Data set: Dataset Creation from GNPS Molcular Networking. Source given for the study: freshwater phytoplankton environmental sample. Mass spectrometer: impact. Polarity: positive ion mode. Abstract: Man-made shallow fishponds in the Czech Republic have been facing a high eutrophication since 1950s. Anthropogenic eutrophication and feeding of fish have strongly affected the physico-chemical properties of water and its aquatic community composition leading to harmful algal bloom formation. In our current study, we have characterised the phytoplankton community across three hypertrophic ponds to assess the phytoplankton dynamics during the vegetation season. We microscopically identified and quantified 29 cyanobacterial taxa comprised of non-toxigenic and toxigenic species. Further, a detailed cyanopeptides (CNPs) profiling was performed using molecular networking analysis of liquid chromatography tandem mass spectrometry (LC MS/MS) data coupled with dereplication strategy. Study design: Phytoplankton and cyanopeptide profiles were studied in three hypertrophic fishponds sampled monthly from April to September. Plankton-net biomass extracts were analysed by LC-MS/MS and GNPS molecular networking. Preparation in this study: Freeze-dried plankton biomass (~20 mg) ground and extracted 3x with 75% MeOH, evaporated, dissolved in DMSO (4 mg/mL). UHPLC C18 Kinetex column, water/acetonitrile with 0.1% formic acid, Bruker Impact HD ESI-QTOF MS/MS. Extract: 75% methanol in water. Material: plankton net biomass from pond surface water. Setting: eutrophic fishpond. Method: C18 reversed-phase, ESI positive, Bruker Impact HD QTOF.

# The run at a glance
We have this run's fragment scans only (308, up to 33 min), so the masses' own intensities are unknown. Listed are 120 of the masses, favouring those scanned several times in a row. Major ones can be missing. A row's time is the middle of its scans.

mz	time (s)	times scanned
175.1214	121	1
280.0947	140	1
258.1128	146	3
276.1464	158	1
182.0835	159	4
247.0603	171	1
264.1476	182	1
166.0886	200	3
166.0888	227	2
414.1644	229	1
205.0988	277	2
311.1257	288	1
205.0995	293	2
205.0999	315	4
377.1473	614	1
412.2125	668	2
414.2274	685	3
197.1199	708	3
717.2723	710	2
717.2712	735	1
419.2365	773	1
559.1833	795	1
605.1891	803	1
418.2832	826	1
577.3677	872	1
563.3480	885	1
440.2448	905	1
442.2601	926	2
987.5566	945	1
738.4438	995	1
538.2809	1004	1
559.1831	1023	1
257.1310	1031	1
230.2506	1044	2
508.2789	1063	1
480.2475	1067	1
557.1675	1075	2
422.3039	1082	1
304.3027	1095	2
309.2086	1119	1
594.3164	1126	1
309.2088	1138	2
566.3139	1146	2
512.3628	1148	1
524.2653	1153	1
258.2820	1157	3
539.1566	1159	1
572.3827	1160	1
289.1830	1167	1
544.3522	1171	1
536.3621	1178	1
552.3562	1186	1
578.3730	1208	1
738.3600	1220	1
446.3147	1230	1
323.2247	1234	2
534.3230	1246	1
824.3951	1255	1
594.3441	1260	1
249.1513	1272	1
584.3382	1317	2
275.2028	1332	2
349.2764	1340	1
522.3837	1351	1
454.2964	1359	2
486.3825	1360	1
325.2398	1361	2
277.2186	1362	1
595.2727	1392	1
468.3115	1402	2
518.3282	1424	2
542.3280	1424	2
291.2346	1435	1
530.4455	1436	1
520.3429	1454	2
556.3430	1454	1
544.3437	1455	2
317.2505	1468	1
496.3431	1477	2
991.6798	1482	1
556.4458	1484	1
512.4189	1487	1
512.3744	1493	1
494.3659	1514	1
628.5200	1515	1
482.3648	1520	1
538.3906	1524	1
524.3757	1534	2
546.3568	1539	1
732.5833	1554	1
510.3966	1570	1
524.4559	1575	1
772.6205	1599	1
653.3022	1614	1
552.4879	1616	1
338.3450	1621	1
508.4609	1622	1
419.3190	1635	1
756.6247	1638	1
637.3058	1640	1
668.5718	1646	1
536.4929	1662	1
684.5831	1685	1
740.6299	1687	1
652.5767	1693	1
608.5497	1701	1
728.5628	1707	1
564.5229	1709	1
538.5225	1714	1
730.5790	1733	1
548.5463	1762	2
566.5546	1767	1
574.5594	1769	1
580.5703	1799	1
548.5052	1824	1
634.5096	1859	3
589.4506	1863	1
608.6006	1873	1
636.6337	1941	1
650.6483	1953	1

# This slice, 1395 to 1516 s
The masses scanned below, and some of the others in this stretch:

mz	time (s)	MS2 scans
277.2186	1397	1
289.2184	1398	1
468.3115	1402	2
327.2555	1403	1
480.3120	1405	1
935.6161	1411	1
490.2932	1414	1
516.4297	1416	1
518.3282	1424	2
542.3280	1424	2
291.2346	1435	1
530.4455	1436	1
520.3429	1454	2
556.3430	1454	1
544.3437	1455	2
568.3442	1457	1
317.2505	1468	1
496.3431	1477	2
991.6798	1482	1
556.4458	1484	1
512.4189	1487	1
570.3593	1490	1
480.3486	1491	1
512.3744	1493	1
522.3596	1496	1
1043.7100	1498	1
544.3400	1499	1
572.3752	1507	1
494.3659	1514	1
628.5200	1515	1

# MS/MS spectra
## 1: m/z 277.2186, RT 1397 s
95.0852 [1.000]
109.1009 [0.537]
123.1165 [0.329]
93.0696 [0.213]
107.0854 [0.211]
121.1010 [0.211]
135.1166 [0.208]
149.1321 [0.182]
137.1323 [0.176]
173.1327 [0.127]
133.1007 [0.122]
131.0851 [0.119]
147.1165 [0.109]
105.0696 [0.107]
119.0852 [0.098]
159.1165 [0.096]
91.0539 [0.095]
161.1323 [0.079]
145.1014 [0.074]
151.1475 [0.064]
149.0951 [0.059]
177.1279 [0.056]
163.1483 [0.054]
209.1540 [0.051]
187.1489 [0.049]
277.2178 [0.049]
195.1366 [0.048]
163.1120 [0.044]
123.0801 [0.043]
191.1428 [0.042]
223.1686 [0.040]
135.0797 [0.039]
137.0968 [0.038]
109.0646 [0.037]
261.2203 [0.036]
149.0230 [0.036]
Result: Ion formula C18H29O2+; adduct and structure open.
Fragment ions: m/z 91.0539 C7H7+ (loss of C11H22O2); m/z 93.0696 C7H9+ (loss of C11H20O2); m/z 95.0852 C7H11+ (loss of C11H18O2); m/z 105.0696 C8H9+ (loss of C10H20O2); m/z 107.0854 C8H11+ (loss of C10H18O2); m/z 109.1009 C8H13+ (loss of C10H16O2); m/z 119.0852 C9H11+ (loss of C9H18O2); m/z 121.1010 C9H13+ (loss of C9H16O2); m/z 123.0801 C8H11O+ (loss of C10H18O); m/z 123.1165 C9H15+ (loss of C9H14O2); m/z 131.0851 C10H11+ (loss of C8H18O2); m/z 133.1007 C10H13+ (loss of C8H16O2); m/z 135.1166 C10H15+ (loss of C8H14O2); m/z 137.1323 C10H17+ (loss of C8H12O2); m/z 145.1014 C11H13+ (loss of C7H16O2); m/z 147.1165 C11H15+ (loss of C7H14O2); m/z 149.0951 C10H13O+ (loss of C8H16O); m/z 149.1321 C11H17+ (loss of C7H12O2); m/z 151.1475 C11H19+ (loss of C7H10O2); m/z 159.1165 C12H15+ (loss of C6H14O2); m/z 161.1323 C12H17+ (loss of C6H12O2); m/z 163.1120 C11H15O+ (loss of C7H14O); m/z 163.1483 C12H19+ (loss of C6H10O2); m/z 173.1327 C13H17+ (loss of C5H12O2); m/z 177.1279 C12H17O+ (loss of C6H12O); m/z 187.1489 C14H19+ (loss of C4H10O2); m/z 191.1428 C13H19O+ (loss of C5H10O); m/z 209.1540 C13H21O2+ (loss of C5H8); m/z 277.2178 C18H29O2+ (precursor)

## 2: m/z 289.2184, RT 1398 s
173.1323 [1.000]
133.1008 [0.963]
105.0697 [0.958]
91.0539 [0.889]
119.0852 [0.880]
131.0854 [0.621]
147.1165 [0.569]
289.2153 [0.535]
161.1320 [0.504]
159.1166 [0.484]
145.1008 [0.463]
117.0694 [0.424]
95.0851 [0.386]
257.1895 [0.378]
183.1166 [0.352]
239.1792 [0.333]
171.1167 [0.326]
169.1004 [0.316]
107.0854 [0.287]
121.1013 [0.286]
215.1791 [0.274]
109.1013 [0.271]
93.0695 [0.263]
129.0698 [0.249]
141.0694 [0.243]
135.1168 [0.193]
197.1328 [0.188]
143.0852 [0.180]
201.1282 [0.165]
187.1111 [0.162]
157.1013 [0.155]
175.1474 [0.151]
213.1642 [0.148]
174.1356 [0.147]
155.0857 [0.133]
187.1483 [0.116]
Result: Ion formula C19H29O2+; adduct and structure open.
Fragment ions: m/z 91.0539 C7H7+ (loss of C12H22O2); m/z 93.0695 C7H9+ (loss of C12H20O2); m/z 95.0851 C7H11+ (loss of C12H18O2); m/z 105.0697 C8H9+ (loss of C11H20O2); m/z 107.0854 C8H11+ (loss of C11H18O2); m/z 109.1013 C8H13+ (loss of C11H16O2); m/z 117.0694 C9H9+ (loss of C10H20O2); m/z 119.0852 C9H11+ (loss of C10H18O2); m/z 121.1013 C9H13+ (loss of C10H16O2); m/z 129.0698 C10H9+ (loss of C9H20O2); m/z 131.0854 C10H11+ (loss of C9H18O2); m/z 133.1008 C10H13+ (loss of C9H16O2); m/z 135.1168 C10H15+ (loss of C9H14O2); m/z 141.0694 C11H9+; m/z 143.0852 C11H11+ (loss of C8H18O2); m/z 145.1008 C11H13+ (loss of C8H16O2); m/z 147.1165 C11H15+ (loss of C8H14O2); m/z 155.0857 C12H11+; m/z 157.1013 C12H13+ (loss of C7H16O2); m/z 159.1166 C12H15+ (loss of C7H14O2); m/z 161.1320 C12H17+ (loss of C7H12O2); m/z 171.1167 C13H15+ (loss of C6H14O2); m/z 173.1323 C13H17+ (loss of C6H12O2); m/z 175.1474 C13H19+ (loss of C6H10O2); m/z 187.1111 C13H15O+ (loss of C6H14O); m/z 187.1483 C14H19+ (loss of C5H10O2); m/z 201.1282 C14H17O+ (loss of C5H12O); m/z 213.1642 C16H21+ (loss of C3H8O2); m/z 215.1791 C16H23+ (loss of C3H6O2); m/z 239.1792 C18H23+; m/z 257.1895 C18H25O+ (loss of CH4O); m/z 289.2153 C19H29O2+ (precursor)

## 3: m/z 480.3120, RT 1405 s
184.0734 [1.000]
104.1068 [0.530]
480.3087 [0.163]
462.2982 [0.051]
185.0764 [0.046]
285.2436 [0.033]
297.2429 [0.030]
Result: Fragments are those of a lysophosphatidylcholine. Mass fits LPC 15:1, C23H46NO7P, as [M+H]+.
Fragment ions: m/z 104.1068 C5H14NO+; m/z 184.0734 C5H15NO4P+; m/z 462.2982 C23H45NO6P+ (loss of H2O); m/z 480.3087 C23H47NO7P+ (precursor)

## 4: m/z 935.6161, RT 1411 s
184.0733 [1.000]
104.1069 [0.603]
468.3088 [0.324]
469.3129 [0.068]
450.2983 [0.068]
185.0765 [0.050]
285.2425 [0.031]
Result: Ion formula C44H93N2O14P2+; adduct and structure open. Class: Glycerophospholipids.
Fragment ions: m/z 104.1069 C5H14NO+; m/z 184.0733 C5H15NO4P+; m/z 450.2983 C22H45NO6P+; m/z 468.3088 C22H47NO7P+

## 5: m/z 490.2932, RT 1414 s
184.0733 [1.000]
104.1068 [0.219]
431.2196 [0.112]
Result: Ion formula C22H46NNaO7P+; adduct and structure open. Class: Glycerophospholipids.
Fragment ions: m/z 104.1068 C5H14NO+

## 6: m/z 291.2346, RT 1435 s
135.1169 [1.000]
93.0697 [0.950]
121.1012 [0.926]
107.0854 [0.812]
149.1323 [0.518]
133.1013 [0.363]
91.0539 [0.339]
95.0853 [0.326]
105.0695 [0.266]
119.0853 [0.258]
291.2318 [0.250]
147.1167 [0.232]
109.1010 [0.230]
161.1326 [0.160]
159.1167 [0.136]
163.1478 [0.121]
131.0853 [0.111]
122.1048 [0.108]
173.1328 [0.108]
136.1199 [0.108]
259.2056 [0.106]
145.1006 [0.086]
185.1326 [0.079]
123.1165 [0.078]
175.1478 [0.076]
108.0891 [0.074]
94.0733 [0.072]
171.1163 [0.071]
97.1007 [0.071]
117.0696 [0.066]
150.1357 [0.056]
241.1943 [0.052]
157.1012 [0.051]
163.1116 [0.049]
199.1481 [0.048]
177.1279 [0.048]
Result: Ion formula C19H31O2+; adduct and structure open. Class: Fatty Acyls.
Fragment ions: m/z 91.0539 C7H7+; m/z 93.0697 C7H9+ (loss of C12H22O2); m/z 95.0853 C7H11+ (loss of C12H20O2); m/z 97.1007 C7H13+ (loss of C12H18O2); m/z 105.0695 C8H9+ (loss of C11H22O2); m/z 107.0854 C8H11+ (loss of C11H20O2); m/z 109.1010 C8H13+ (loss of C11H18O2); m/z 117.0696 C9H9+ (loss of C10H22O2); m/z 119.0853 C9H11+ (loss of C10H20O2); m/z 121.1012 C9H13+ (loss of C10H18O2); m/z 123.1165 C9H15+ (loss of C10H16O2); m/z 131.0853 C10H11+ (loss of C9H20O2); m/z 133.1013 C10H13+ (loss of C9H18O2); m/z 135.1169 C10H15+ (loss of C9H16O2); m/z 145.1006 C11H13+ (loss of C8H18O2); m/z 147.1167 C11H15+ (loss of C8H16O2); m/z 149.1323 C11H17+ (loss of C8H14O2); m/z 157.1012 C12H13+; m/z 159.1167 C12H15+ (loss of C7H16O2); m/z 161.1326 C12H17+ (loss of C7H14O2); m/z 163.1116 C11H15O+ (loss of C8H16O); m/z 163.1478 C12H19+ (loss of C7H12O2); m/z 173.1328 C13H17+ (loss of C6H14O2); m/z 175.1478 C13H19+ (loss of C6H12O2); m/z 177.1279 C12H17O+ (loss of C7H14O); m/z 241.1943 C18H25+; m/z 259.2056 C18H27O+ (loss of CH4O); m/z 291.2318 C19H31O2+ (precursor)

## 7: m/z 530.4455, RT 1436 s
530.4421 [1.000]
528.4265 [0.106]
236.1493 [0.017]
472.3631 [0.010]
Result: Ion formula probably C30H60NO6+.

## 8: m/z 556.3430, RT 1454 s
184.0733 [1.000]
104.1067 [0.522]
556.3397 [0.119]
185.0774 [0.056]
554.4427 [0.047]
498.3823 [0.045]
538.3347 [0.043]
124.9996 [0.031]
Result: LPC 21:5, C29H50NO7P, [M+H]+; lysophosphatidylcholine by its class-specific fragments.
Fragment ions: m/z 104.1067 C5H14NO+; m/z 184.0733 C5H15NO4P+; m/z 556.3397 C29H51NO7P+ (precursor)

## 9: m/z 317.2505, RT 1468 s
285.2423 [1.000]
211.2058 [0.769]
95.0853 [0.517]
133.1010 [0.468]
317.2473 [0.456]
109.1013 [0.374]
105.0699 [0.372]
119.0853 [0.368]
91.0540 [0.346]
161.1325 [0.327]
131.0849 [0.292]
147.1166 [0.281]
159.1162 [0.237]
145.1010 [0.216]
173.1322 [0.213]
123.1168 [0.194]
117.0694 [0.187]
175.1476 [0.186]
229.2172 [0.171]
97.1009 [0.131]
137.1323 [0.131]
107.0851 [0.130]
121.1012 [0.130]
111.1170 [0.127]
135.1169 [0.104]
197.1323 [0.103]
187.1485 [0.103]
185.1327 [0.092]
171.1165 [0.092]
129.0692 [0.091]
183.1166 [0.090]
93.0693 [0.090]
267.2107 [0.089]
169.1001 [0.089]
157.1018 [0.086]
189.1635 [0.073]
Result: Ion formula probably C21H33O2+.
Fragment ions: m/z 91.0540 C7H7+; m/z 93.0693 C7H9+; m/z 95.0853 C7H11+; m/z 97.1009 C7H13+; m/z 105.0699 C8H9+; m/z 107.0851 C8H11+; m/z 109.1013 C8H13+; m/z 111.1170 C8H15+; m/z 117.0694 C9H9+; m/z 119.0853 C9H11+ (loss of C12H22O2); m/z 121.1012 C9H13+ (loss of C12H20O2); m/z 123.1168 C9H15+ (loss of C12H18O2); m/z 129.0692 C10H9+ (loss of C11H24O2); m/z 131.0849 C10H11+ (loss of C11H22O2); m/z 133.1010 C10H13+ (loss of C11H20O2); m/z 135.1169 C10H15+ (loss of C11H18O2); m/z 137.1323 C10H17+ (loss of C11H16O2); m/z 145.1010 C11H13+ (loss of C10H20O2); m/z 147.1166 C11H15+ (loss of C10H18O2); m/z 157.1018 C12H13+ (loss of C9H20O2); m/z 159.1162 C12H15+ (loss of C9H18O2); m/z 161.1325 C12H17+ (loss of C9H16O2); m/z 171.1165 C13H15+ (loss of C8H18O2); m/z 173.1322 C13H17+ (loss of C8H16O2); m/z 175.1476 C13H19+ (loss of C8H14O2); m/z 185.1327 C14H17+ (loss of C7H16O2); m/z 187.1485 C14H19+ (loss of C7H14O2); m/z 189.1635 C14H21+ (loss of C7H12O2); m/z 211.2058 C14H27O+ (loss of C7H6O); m/z 267.2107 C20H27+; m/z 317.2473 C21H33O2+ (precursor)

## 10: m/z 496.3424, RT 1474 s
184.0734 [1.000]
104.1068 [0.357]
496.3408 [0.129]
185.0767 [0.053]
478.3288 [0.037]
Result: LPC 16:0, C24H50NO7P, [M+H]+; lysophosphatidylcholine by its class-specific fragments.
Fragment ions: m/z 104.1068 C5H14NO+; m/z 184.0734 C5H15NO4P+; m/z 496.3408 C24H51NO7P+ (precursor)

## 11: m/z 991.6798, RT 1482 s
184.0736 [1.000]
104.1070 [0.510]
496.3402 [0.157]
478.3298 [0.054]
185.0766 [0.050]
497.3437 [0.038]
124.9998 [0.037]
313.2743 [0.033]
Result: Comes out with scan 10, and the two masses fit one molecule, C24H50NO7P, as [M+H]+ there and [2M+H]+ here. So this ion is probably C48H101N2O14P2+.
Fragment ions: m/z 104.1070 C5H14NO+; m/z 184.0736 C5H15NO4P+; m/z 478.3298 C24H49NO6P+; m/z 496.3402 C24H51NO7P+

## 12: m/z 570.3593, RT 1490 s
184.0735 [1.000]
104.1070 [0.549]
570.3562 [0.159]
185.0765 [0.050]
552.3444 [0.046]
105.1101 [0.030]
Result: lysophosphatidylcholine; LPC 22:5; C30H52NO7P; [M+H]+.
Fragment ions: m/z 104.1070 C5H14NO+; m/z 184.0735 C5H15NO4P+; m/z 552.3444 C30H51NO6P+ (loss of H2O); m/z 570.3562 C30H53NO7P+ (precursor)

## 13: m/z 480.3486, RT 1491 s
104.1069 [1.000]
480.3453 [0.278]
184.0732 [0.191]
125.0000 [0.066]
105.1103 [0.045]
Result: Ion formula C24H51NO6P+; adduct and structure open. Class: Glycerophospholipids.
Fragment ions: m/z 104.1069 C5H14NO+; m/z 125.0000 C2H6O4P+; m/z 184.0732 C5H15NO4P+; m/z 480.3453 C24H51NO6P+ (precursor)

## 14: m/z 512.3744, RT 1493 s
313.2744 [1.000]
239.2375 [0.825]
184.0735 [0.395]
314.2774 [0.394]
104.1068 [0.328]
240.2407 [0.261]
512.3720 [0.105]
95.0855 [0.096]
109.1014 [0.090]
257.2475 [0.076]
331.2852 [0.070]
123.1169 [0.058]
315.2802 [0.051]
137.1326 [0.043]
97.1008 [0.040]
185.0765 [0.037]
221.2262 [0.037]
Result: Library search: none. Ranked ion formulas (unconfirmed): C25H55NO7P+ 0.38. Fragments with one fitting formula: 123.1169 C9H15+, 109.1014 C8H13+, 104.1068 C5H14NO+, 95.0855 C7H11+. Commonly read as 104.1068 (choline), though other structures fit.

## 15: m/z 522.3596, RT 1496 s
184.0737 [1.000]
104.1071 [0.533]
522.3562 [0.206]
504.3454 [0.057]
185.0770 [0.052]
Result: LPC 18:1, C26H52NO7P, [M+H]+; lysophosphatidylcholine by its class-specific fragments.
Fragment ions: m/z 104.1071 C5H14NO+; m/z 184.0737 C5H15NO4P+; m/z 504.3454 C26H51NO6P+ (loss of H2O); m/z 522.3562 C26H53NO7P+ (precursor)

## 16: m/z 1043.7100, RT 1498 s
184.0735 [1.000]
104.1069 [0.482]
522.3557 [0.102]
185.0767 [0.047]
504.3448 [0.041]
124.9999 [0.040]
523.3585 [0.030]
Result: Comes out with scan 15, and the two masses fit one molecule, C26H52NO7P, as [M+H]+ there and [2M+H]+ here. The ion is then C52H105N2O14P2+.
Fragment ions: m/z 104.1069 C5H14NO+; m/z 124.9999 C2H6O4P+; m/z 184.0735 C5H15NO4P+; m/z 504.3448 C26H51NO6P+

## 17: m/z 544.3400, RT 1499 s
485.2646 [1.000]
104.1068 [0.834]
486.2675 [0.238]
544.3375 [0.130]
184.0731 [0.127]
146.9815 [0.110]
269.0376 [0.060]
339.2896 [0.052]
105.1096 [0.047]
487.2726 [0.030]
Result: Comes out with scan 15, and the two masses fit one molecule, C26H52NO7P, as [M+H]+ there and [M+Na]+ here. C26H52NO7P, [M+Na]+: LPC 18:1 or an isomer (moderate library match). Class: lysophosphatidylcholine.
Fragment ions: m/z 104.1068 C5H14NO+; m/z 146.9815 C2H5NaO4P+; m/z 339.2896 C21H39O3+; m/z 485.2646 C23H43NaO7P+ (loss of C3H9N); m/z 544.3375 C26H52NNaO7P+ (precursor)

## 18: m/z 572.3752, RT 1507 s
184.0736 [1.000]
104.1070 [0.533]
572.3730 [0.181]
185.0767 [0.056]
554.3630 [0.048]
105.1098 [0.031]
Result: LPC 22:4, C30H54NO7P, [M+H]+; lysophosphatidylcholine by its class-specific fragments.
Fragment ions: m/z 104.1070 C5H14NO+; m/z 184.0736 C5H15NO4P+; m/z 572.3730 C30H55NO7P+ (precursor)

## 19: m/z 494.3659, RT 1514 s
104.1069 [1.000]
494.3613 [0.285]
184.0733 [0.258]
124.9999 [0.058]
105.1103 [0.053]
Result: [M+H]+ of LPC O-17:1, C25H52NO6P.
Fragment ions: m/z 104.1069 C5H14NO+; m/z 124.9999 C2H6O4P+; m/z 184.0733 C5H15NO4P+; m/z 494.3613 C25H53NO6P+ (precursor)

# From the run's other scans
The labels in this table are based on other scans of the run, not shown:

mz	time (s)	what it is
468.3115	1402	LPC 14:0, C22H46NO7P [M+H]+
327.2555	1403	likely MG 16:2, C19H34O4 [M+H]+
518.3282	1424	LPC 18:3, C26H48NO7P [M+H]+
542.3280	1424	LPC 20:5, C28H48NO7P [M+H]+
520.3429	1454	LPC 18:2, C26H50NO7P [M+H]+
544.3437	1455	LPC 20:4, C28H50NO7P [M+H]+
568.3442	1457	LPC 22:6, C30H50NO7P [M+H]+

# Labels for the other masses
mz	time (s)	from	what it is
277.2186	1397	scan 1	C18H29O2+
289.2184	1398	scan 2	C19H29O2+
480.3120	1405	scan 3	LPC 15:1, C23H46NO7P [M+H]+
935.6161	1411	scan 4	C44H93N2O14P2+
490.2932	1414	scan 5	C22H46NNaO7P+
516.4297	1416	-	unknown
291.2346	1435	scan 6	C19H31O2+
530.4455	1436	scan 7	tentatively C30H60NO6+
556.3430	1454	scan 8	LPC 21:5, C29H50NO7P [M+H]+
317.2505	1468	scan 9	tentatively C21H33O2+
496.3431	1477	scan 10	LPC 16:0, C24H50NO7P [M+H]+
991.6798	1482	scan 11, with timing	probably [2M+H]+ of the molecule that gives 496.3431 (LPC 16:0)
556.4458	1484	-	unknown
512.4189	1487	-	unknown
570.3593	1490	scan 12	LPC 22:5, C30H52NO7P [M+H]+
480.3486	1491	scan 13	C24H51NO6P+
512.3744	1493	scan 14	unknown
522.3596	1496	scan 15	LPC 18:1, C26H52NO7P [M+H]+
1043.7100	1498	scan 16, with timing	probably [2M+H]+ of the molecule that gives 522.3596 (LPC 18:1)
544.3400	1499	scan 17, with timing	probably [M+Na]+ of the molecule that gives 522.3596 (LPC 18:1)
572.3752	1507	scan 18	LPC 22:4, C30H54NO7P [M+H]+
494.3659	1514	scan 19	LPC O-17:1, C25H52NO6P [M+H]+
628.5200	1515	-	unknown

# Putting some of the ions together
- At 1477 s, 2 masses probably come from one molecule, LPC 16:0 (C24H50NO7P): 496.3431 [M+H]+ and 991.6798 [2M+H]+.
- At 1496 s, 3 masses probably come from one molecule, LPC 18:1 (C26H52NO7P): 522.3596 [M+H]+, 544.3400 [M+Na]+ and 1043.7100 [2M+H]+.